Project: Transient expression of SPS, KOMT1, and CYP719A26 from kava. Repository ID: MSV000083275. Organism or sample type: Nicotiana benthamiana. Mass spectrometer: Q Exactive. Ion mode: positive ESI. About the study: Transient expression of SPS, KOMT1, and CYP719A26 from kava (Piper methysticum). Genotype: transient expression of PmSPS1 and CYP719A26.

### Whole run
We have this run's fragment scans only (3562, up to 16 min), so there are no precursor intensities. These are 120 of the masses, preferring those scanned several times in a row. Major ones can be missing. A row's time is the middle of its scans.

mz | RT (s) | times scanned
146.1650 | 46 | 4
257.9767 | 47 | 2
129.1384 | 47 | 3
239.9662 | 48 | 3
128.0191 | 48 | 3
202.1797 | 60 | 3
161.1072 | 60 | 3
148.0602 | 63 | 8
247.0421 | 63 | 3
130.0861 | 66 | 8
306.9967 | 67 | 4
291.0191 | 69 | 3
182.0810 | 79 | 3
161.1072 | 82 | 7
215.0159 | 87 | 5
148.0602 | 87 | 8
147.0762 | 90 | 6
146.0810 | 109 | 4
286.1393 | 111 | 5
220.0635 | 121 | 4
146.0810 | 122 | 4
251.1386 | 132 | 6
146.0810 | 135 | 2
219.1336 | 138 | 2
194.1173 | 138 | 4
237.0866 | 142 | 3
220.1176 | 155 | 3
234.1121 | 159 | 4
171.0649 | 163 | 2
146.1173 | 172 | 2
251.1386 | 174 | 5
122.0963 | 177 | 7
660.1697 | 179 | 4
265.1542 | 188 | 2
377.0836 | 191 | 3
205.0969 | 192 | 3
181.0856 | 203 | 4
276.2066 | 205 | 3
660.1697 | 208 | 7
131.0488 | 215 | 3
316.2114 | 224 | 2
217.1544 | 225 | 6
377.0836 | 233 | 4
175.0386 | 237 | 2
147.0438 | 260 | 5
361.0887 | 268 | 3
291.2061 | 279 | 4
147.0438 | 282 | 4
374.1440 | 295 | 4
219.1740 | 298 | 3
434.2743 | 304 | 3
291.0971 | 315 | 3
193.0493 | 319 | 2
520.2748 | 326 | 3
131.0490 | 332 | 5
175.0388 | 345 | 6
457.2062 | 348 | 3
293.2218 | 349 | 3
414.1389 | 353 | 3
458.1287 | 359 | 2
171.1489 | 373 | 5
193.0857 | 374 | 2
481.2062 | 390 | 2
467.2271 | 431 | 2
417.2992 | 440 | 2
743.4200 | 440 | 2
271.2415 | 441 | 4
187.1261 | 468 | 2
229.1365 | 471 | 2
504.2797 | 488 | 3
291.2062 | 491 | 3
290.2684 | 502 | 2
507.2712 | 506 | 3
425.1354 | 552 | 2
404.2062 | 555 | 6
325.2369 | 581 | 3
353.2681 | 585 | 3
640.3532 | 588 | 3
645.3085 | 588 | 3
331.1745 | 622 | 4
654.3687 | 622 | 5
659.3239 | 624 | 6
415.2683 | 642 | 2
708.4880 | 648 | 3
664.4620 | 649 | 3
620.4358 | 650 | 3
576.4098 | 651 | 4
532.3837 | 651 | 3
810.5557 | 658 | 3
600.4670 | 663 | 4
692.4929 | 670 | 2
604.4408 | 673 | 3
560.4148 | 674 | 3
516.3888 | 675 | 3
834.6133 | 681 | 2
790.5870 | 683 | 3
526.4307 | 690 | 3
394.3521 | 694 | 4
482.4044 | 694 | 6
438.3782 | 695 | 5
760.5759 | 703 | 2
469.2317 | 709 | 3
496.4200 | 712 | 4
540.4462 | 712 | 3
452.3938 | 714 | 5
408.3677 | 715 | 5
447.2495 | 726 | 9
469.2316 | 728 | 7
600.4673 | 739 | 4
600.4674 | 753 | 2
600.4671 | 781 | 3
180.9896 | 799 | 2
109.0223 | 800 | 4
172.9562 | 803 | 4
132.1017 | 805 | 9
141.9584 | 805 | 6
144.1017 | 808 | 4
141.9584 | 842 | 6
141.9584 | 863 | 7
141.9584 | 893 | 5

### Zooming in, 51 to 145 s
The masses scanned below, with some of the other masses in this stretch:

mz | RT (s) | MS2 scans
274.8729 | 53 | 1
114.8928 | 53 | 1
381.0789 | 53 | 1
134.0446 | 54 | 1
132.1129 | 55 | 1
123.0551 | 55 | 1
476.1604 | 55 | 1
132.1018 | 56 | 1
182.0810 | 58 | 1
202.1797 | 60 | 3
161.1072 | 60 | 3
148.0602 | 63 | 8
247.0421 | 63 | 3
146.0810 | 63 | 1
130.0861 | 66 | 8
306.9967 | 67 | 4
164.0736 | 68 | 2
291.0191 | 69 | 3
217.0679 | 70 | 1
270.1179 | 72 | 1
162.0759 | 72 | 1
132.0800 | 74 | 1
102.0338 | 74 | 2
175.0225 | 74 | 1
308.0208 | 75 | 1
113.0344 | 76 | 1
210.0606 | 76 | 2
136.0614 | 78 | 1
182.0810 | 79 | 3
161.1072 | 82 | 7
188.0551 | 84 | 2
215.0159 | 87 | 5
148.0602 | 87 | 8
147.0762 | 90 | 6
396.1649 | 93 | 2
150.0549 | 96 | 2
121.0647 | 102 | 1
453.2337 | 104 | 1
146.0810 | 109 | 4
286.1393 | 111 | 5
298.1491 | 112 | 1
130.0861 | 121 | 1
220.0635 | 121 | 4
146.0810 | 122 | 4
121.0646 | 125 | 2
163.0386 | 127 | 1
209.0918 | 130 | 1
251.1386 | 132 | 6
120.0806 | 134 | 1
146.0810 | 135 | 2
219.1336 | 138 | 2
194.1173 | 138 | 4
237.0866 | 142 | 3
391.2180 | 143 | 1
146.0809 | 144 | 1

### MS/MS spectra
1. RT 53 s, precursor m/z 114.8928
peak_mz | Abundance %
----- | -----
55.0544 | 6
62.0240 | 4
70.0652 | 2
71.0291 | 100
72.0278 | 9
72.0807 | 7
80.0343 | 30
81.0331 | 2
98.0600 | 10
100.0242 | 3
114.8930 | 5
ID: Unassigned.

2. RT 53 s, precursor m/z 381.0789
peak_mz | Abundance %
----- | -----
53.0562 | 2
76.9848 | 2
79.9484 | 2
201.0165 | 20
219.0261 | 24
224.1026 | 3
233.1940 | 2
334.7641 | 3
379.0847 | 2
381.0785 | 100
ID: Tentative composition C15H18NaO10+. This scan alone may not settle the call.
Peak assignments: 201.0165 = C9H6NaO4+; 219.0261 = C9H8NaO5+; 381.0785 = C15H18NaO10+ precursor

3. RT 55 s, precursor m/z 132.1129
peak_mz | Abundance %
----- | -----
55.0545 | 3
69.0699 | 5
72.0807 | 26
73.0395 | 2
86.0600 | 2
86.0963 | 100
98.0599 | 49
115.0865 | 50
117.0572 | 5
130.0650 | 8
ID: The ion is C5H14N3O+.

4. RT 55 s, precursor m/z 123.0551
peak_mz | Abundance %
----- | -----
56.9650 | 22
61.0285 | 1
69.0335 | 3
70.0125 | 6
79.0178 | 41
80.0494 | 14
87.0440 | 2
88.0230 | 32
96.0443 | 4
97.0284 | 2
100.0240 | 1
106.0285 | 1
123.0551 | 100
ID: Ion C6H7N2O+, likely [M+H]+ of C6H6N2O; structure open.

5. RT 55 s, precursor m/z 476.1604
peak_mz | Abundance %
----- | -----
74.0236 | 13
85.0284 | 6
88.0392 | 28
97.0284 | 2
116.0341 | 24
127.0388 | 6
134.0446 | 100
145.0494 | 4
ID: Small ions: 127.0388 C6H7O3+, 116.0341 C4H6NO3+, 88.0392 C3H6NO2+, 85.0284 C4H5O2+, 74.0236 C2H4NO2+.

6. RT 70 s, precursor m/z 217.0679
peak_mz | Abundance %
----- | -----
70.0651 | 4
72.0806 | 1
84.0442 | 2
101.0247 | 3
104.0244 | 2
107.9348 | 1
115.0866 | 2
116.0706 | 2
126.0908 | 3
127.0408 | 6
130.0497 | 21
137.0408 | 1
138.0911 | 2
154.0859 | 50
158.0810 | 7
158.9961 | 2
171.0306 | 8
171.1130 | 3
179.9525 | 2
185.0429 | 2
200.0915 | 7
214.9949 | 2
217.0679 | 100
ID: Tentative composition C7H14NaO6+. The call may need more than this one scan.

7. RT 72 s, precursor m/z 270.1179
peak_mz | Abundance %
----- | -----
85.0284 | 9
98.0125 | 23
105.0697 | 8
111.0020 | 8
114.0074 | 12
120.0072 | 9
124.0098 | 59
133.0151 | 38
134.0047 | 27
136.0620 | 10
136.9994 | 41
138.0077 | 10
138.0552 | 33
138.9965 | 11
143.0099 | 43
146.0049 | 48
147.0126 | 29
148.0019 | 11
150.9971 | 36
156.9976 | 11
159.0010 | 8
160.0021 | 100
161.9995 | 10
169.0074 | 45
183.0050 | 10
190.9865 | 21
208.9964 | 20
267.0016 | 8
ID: Small ions: 138.0552 C7H8NO2+.

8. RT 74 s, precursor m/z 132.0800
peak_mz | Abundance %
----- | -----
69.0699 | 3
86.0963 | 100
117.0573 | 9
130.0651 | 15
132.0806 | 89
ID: The ion is C9H10N+.

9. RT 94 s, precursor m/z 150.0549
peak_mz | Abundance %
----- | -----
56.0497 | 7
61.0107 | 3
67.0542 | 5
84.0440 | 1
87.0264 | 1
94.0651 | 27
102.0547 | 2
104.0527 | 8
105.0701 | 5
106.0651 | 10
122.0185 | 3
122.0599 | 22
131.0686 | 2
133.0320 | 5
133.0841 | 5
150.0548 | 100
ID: The ion is C8H8NO2+.
Peak assignments: 67.0542 = C5H7+; 94.0651 = C6H8N+; 106.0651 = C7H8N+; 122.0599 = C7H8NO+; 150.0548 = C8H8NO2+ precursor
Chance of each structure for C8H9NO3 [M+H-H2O]+: Pyridoxal, Cc1ncc(CO)c(C=O)c1O 0.46; other 0.54

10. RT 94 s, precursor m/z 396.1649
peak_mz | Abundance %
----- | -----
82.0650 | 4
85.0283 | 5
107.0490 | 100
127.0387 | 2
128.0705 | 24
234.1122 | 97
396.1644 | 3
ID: Tentative composition C19H26NO8+.
Peak assignments: 82.0650 = C5H8N+; 85.0283 = C4H5O2+; 107.0490 = C7H7O+; 128.0705 = C6H10NO2+; 234.1122 = C13H16NO3+; 396.1644 = C19H26NO8+ precursor

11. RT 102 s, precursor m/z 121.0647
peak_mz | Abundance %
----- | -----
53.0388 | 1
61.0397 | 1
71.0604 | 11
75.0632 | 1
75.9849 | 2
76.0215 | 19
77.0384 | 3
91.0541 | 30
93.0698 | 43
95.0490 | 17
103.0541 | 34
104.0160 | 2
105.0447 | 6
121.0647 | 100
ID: The ion is C8H9O+. Likely class: Benzene and substituted derivatives.
Peak assignments: 77.0384 = C6H5+; 91.0541 = C7H7+; 93.0698 = C7H9+; 95.0490 = C6H7O+; 103.0541 = C8H7+; 121.0647 = C8H9O+ precursor

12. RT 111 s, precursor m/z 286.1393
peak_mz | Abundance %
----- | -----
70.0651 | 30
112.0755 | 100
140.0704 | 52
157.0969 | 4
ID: Ion C12H20N3O5+, likely [M+H]+ of C12H19N3O5; structure open. Likely class: Carboxylic acids and derivatives.
Peak assignments: 70.0651 = C4H8N+; 112.0755 = C6H10NO+; 140.0704 = C7H10NO2+
Chance of each structure for C12H19N3O5 [M+H]+: CC(=O)N1CCCC1C(=O)NC(CCC(N)=O)C(=O)O (in silico) 0.15; other 0.85

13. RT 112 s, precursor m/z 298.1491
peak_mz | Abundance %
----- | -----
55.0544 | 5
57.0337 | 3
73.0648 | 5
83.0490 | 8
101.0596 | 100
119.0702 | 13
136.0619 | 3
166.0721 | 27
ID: Ion C11H24NO8+, likely [M+NH4]+ of C11H20O8; structure open.
Peak assignments: 55.0544 = C4H7+; 73.0648 = C4H9O+; 83.0490 = C5H7O+; 101.0596 = C5H9O2+; 119.0702 = C5H11O3+

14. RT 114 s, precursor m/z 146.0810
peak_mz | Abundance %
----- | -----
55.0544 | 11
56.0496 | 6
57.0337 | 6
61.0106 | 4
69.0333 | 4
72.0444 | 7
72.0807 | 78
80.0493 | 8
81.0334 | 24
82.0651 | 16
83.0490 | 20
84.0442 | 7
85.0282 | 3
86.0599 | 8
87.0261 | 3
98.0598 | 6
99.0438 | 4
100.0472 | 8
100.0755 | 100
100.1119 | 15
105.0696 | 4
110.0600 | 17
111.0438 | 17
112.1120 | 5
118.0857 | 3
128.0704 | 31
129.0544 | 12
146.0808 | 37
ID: Ion C6H12NO3+, likely [M+H]+ of C6H11NO3; structure open.
Peak assignments: 55.0544 = C4H7+; 56.0496 = C3H6N+; 57.0337 = C3H5O+; 72.0444 = C3H6NO+; 72.0807 = C4H10N+; 80.0493 = C5H6N+; 81.0334 = C5H5O+; 82.0651 = C5H8N+; 83.0490 = C5H7O+; 84.0442 = C4H6NO+; 86.0599 = C4H8NO+; 98.0598 = C5H8NO+; 100.0755 = C5H10NO+; 110.0600 = C6H8NO+; 111.0438 = C6H7O2+; 128.0704 = C6H10NO2+; 129.0544 = C6H9O3+; 146.0808 = C6H12NO3+ precursor

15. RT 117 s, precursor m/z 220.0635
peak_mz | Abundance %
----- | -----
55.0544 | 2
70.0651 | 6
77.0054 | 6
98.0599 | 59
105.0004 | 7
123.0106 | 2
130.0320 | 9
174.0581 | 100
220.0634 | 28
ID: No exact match. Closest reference: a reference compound, CC12CCC(=O)N1C(C(=O)O)CS2 ([M+H]+ 202.0532), shifted by +18.0106 (+H2O). Ion formula C8H14NO4S+. Reads as water added: a hydrated form, or a less dehydrated ion of the same compound. The scaffold is a hypothesis.
Peak assignments: 55.0544 = C4H7+; 70.0651 = C4H8N+; 77.0054 = C2H5OS+; 98.0599 = C5H8NO+; 105.0004 = C3H5O2S+; 123.0106 = C3H7O3S+; 174.0581 = C7H12NO2S+; 220.0634 = C8H14NO4S+ precursor

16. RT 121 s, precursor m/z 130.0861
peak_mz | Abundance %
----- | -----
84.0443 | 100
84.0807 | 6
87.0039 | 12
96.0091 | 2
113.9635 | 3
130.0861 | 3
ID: The ion is C6H12NO2+.
Peak assignments: 84.0443 = C4H6NO+; 84.0807 = C5H10N+; 130.0861 = C6H12NO2+ precursor

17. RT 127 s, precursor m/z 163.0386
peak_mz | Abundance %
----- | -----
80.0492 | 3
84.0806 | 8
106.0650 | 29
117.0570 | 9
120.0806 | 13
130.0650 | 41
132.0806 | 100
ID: Small ions: 84.0806 C5H10N+.

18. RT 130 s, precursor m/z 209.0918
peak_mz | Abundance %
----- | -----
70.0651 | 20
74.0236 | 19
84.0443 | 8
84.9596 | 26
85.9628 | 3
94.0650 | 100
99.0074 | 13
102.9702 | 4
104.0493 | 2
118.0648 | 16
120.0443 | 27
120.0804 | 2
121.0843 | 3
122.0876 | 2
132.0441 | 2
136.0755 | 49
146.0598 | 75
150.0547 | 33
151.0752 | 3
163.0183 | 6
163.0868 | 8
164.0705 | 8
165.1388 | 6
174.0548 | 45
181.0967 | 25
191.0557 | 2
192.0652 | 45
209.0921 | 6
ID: Neutral formula C10H12N2O3 ([M+H]+); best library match Kynurenine, SMILES Nc1ccccc1C(=O)CC(N)C(=O)O. No standard was run, so an isomer is possible. Compound class: Organic oxygen compounds / Organooxygen compounds.
Peak assignments: 74.0236 = C2H4NO2+; 94.0650 = C6H8N+ from *c1ccccc1N; 99.0074 = C4H3O3+; 104.0493 = C7H6N+; 118.0648 = C8H8N+; 120.0443 = C7H6NO+ from *C(=O)c1ccccc1N; 132.0441 = C8H6NO+; 136.0755 = C8H10NO+ from *CC(=O)c1ccccc1N; 146.0598 = C9H8NO+; 150.0547 = C8H8NO2+; 163.0868 = C9H11N2O+; 164.0705 = C9H10NO2+; 174.0548 = C10H8NO2+; 192.0652 = C10H10NO3+; 209.0921 = C10H13N2O3+ precursor

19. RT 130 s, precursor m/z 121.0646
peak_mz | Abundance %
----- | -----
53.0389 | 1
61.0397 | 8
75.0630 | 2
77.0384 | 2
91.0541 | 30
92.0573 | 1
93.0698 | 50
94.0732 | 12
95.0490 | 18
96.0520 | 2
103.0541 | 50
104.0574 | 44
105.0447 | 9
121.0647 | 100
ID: The ion is C8H9O+.
Peak assignments: 91.0541 = C7H7+; 93.0698 = C7H9+; 95.0490 = C6H7O+; 103.0541 = C8H7+; 121.0647 = C8H9O+ precursor

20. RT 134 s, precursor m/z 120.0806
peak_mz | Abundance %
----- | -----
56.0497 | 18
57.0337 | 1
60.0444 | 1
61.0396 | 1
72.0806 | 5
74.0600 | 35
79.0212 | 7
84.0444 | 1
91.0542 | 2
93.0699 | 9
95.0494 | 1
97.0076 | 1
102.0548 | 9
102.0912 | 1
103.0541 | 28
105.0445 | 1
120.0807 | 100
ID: The ion is C8H10N+. This scan alone may not settle the call.

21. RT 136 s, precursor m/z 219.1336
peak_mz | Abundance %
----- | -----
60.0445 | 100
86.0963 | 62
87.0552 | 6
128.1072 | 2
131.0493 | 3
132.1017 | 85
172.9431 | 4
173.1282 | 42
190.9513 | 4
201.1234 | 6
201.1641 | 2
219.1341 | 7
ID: [M+H]+ of Serylleucine (C9H18N2O4); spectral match. NC(CO)C(=O)NC(CC(C)C)C(=O)O No standard was run, so an isomer is possible. (Carboxylic acids and derivatives).
Peak assignments: 60.0445 = C2H6NO+; 86.0963 = C5H12N+; 87.0552 = C3H7N2O+; 128.1072 = C7H14NO+; 132.1017 = C6H14NO2+; 173.1282 = C8H17N2O2+; 201.1234 = C9H17N2O3+; 219.1341 = C9H19N2O4+ precursor

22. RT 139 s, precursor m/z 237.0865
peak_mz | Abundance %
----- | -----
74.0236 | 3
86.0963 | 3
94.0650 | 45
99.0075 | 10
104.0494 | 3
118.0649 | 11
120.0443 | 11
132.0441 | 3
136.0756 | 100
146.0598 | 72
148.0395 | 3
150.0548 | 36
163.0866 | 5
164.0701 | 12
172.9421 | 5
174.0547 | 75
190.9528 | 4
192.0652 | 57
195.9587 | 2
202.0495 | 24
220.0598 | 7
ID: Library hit: Formylkynurenine; C11H12N2O4; [M+H]+; NC(CC(=O)c1ccccc1NC=O)C(=O)O.
Peak assignments: 74.0236 = C2H4NO2+; 94.0650 = C6H8N+; 99.0075 = C4H3O3+; 104.0494 = C7H6N+; 118.0649 = C8H8N+; 120.0443 = C7H6NO+ from *c1ccccc1NC=O; 132.0441 = C8H6NO+; 136.0756 = C8H10NO+; 146.0598 = C9H8NO+; 148.0395 = C8H6NO2+ from *C(=O)c1ccccc1NC=O; 150.0548 = C8H8NO2+ from *C(=O)c1ccccc1NC=O; 163.0866 = C9H11N2O+; 164.0701 = C9H10NO2+ from *CC(=O)c1ccccc1NC=O; 174.0547 = C10H8NO2+; 192.0652 = C10H10NO3+; 202.0495 = C11H8NO3+; 220.0598 = C11H10NO4+

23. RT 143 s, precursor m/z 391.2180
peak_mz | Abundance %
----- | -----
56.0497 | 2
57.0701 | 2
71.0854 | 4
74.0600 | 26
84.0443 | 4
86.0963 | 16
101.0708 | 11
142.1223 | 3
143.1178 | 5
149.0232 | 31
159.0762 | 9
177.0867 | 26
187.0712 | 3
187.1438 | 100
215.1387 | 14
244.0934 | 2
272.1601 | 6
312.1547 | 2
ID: Ion C16H31N4O7+, likely [M+H]+ of C16H30N4O7; structure open. Likely class: Polypeptides.
Peak assignments: 74.0600 = C3H8NO+; 84.0443 = C4H6NO+; 86.0963 = C5H12N+; 101.0708 = C4H9N2O+; 143.1178 = C7H15N2O+; 149.0232 = C8H5O3+; 159.0762 = C6H11N2O3+; 177.0867 = C6H13N2O4+; 187.1438 = C9H19N2O2+; 215.1387 = C10H19N2O3+; 272.1601 = C12H22N3O4+

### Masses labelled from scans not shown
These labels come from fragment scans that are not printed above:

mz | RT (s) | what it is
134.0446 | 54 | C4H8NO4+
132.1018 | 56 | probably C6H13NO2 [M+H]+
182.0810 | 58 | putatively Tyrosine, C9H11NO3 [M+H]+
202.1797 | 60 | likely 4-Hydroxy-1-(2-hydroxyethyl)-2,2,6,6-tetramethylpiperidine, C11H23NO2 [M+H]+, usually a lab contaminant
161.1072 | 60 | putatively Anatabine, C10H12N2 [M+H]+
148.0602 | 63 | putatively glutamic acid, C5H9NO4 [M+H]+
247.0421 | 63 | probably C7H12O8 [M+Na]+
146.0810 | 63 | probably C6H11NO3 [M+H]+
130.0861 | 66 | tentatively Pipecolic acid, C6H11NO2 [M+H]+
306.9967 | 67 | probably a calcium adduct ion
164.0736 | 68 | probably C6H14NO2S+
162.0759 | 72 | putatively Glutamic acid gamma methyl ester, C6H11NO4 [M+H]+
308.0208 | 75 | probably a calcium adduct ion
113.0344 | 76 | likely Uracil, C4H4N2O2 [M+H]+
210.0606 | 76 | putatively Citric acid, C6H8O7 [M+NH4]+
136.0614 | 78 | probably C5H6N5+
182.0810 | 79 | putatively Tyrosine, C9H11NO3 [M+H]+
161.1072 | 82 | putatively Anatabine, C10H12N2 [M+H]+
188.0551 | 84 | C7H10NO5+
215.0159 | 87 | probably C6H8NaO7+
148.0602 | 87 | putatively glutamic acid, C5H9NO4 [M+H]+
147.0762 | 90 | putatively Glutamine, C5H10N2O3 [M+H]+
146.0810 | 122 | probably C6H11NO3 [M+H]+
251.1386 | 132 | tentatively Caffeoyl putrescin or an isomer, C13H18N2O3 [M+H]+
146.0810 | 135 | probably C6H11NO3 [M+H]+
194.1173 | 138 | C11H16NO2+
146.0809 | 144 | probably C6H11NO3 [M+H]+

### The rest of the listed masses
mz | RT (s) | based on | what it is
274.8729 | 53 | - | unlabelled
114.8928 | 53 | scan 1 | unlabelled
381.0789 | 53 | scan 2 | tentatively C15H18NaO10+
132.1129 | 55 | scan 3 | probably C5H14N3O+
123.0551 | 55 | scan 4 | probably C6H6N2O [M+H]+
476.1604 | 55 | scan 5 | unlabelled
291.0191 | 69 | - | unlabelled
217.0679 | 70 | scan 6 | tentatively C7H14NaO6+
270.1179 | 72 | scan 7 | unlabelled
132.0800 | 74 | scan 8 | probably C9H10N+
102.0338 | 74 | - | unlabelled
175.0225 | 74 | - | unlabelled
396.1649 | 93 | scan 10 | tentatively C19H26NO8+
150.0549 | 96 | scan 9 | C8H8NO2+
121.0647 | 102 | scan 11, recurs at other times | C8H9O+ (perhaps background, or a peak's tail)
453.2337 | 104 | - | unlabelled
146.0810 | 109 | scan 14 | probably C6H11NO3 [M+H]+
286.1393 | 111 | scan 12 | probably C12H19N3O5 [M+H]+
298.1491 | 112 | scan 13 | probably C11H20O8 [M+NH4]+
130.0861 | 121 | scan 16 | C6H12NO2+
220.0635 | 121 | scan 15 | C8H14NO4S+
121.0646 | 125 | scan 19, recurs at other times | C8H9O+ (perhaps background, or a peak's tail)
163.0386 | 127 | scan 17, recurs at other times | unlabelled (perhaps background, or a peak's tail)
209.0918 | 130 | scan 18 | putatively Kynurenine, C10H12N2O3 [M+H]+
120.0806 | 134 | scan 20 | probably C8H10N+
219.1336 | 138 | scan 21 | putatively Serylleucine or an isomer, C9H18N2O4 [M+H]+
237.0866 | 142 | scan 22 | putatively Formylkynurenine, C11H12N2O4 [M+H]+
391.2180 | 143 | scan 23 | probably C16H30N4O7 [M+H]+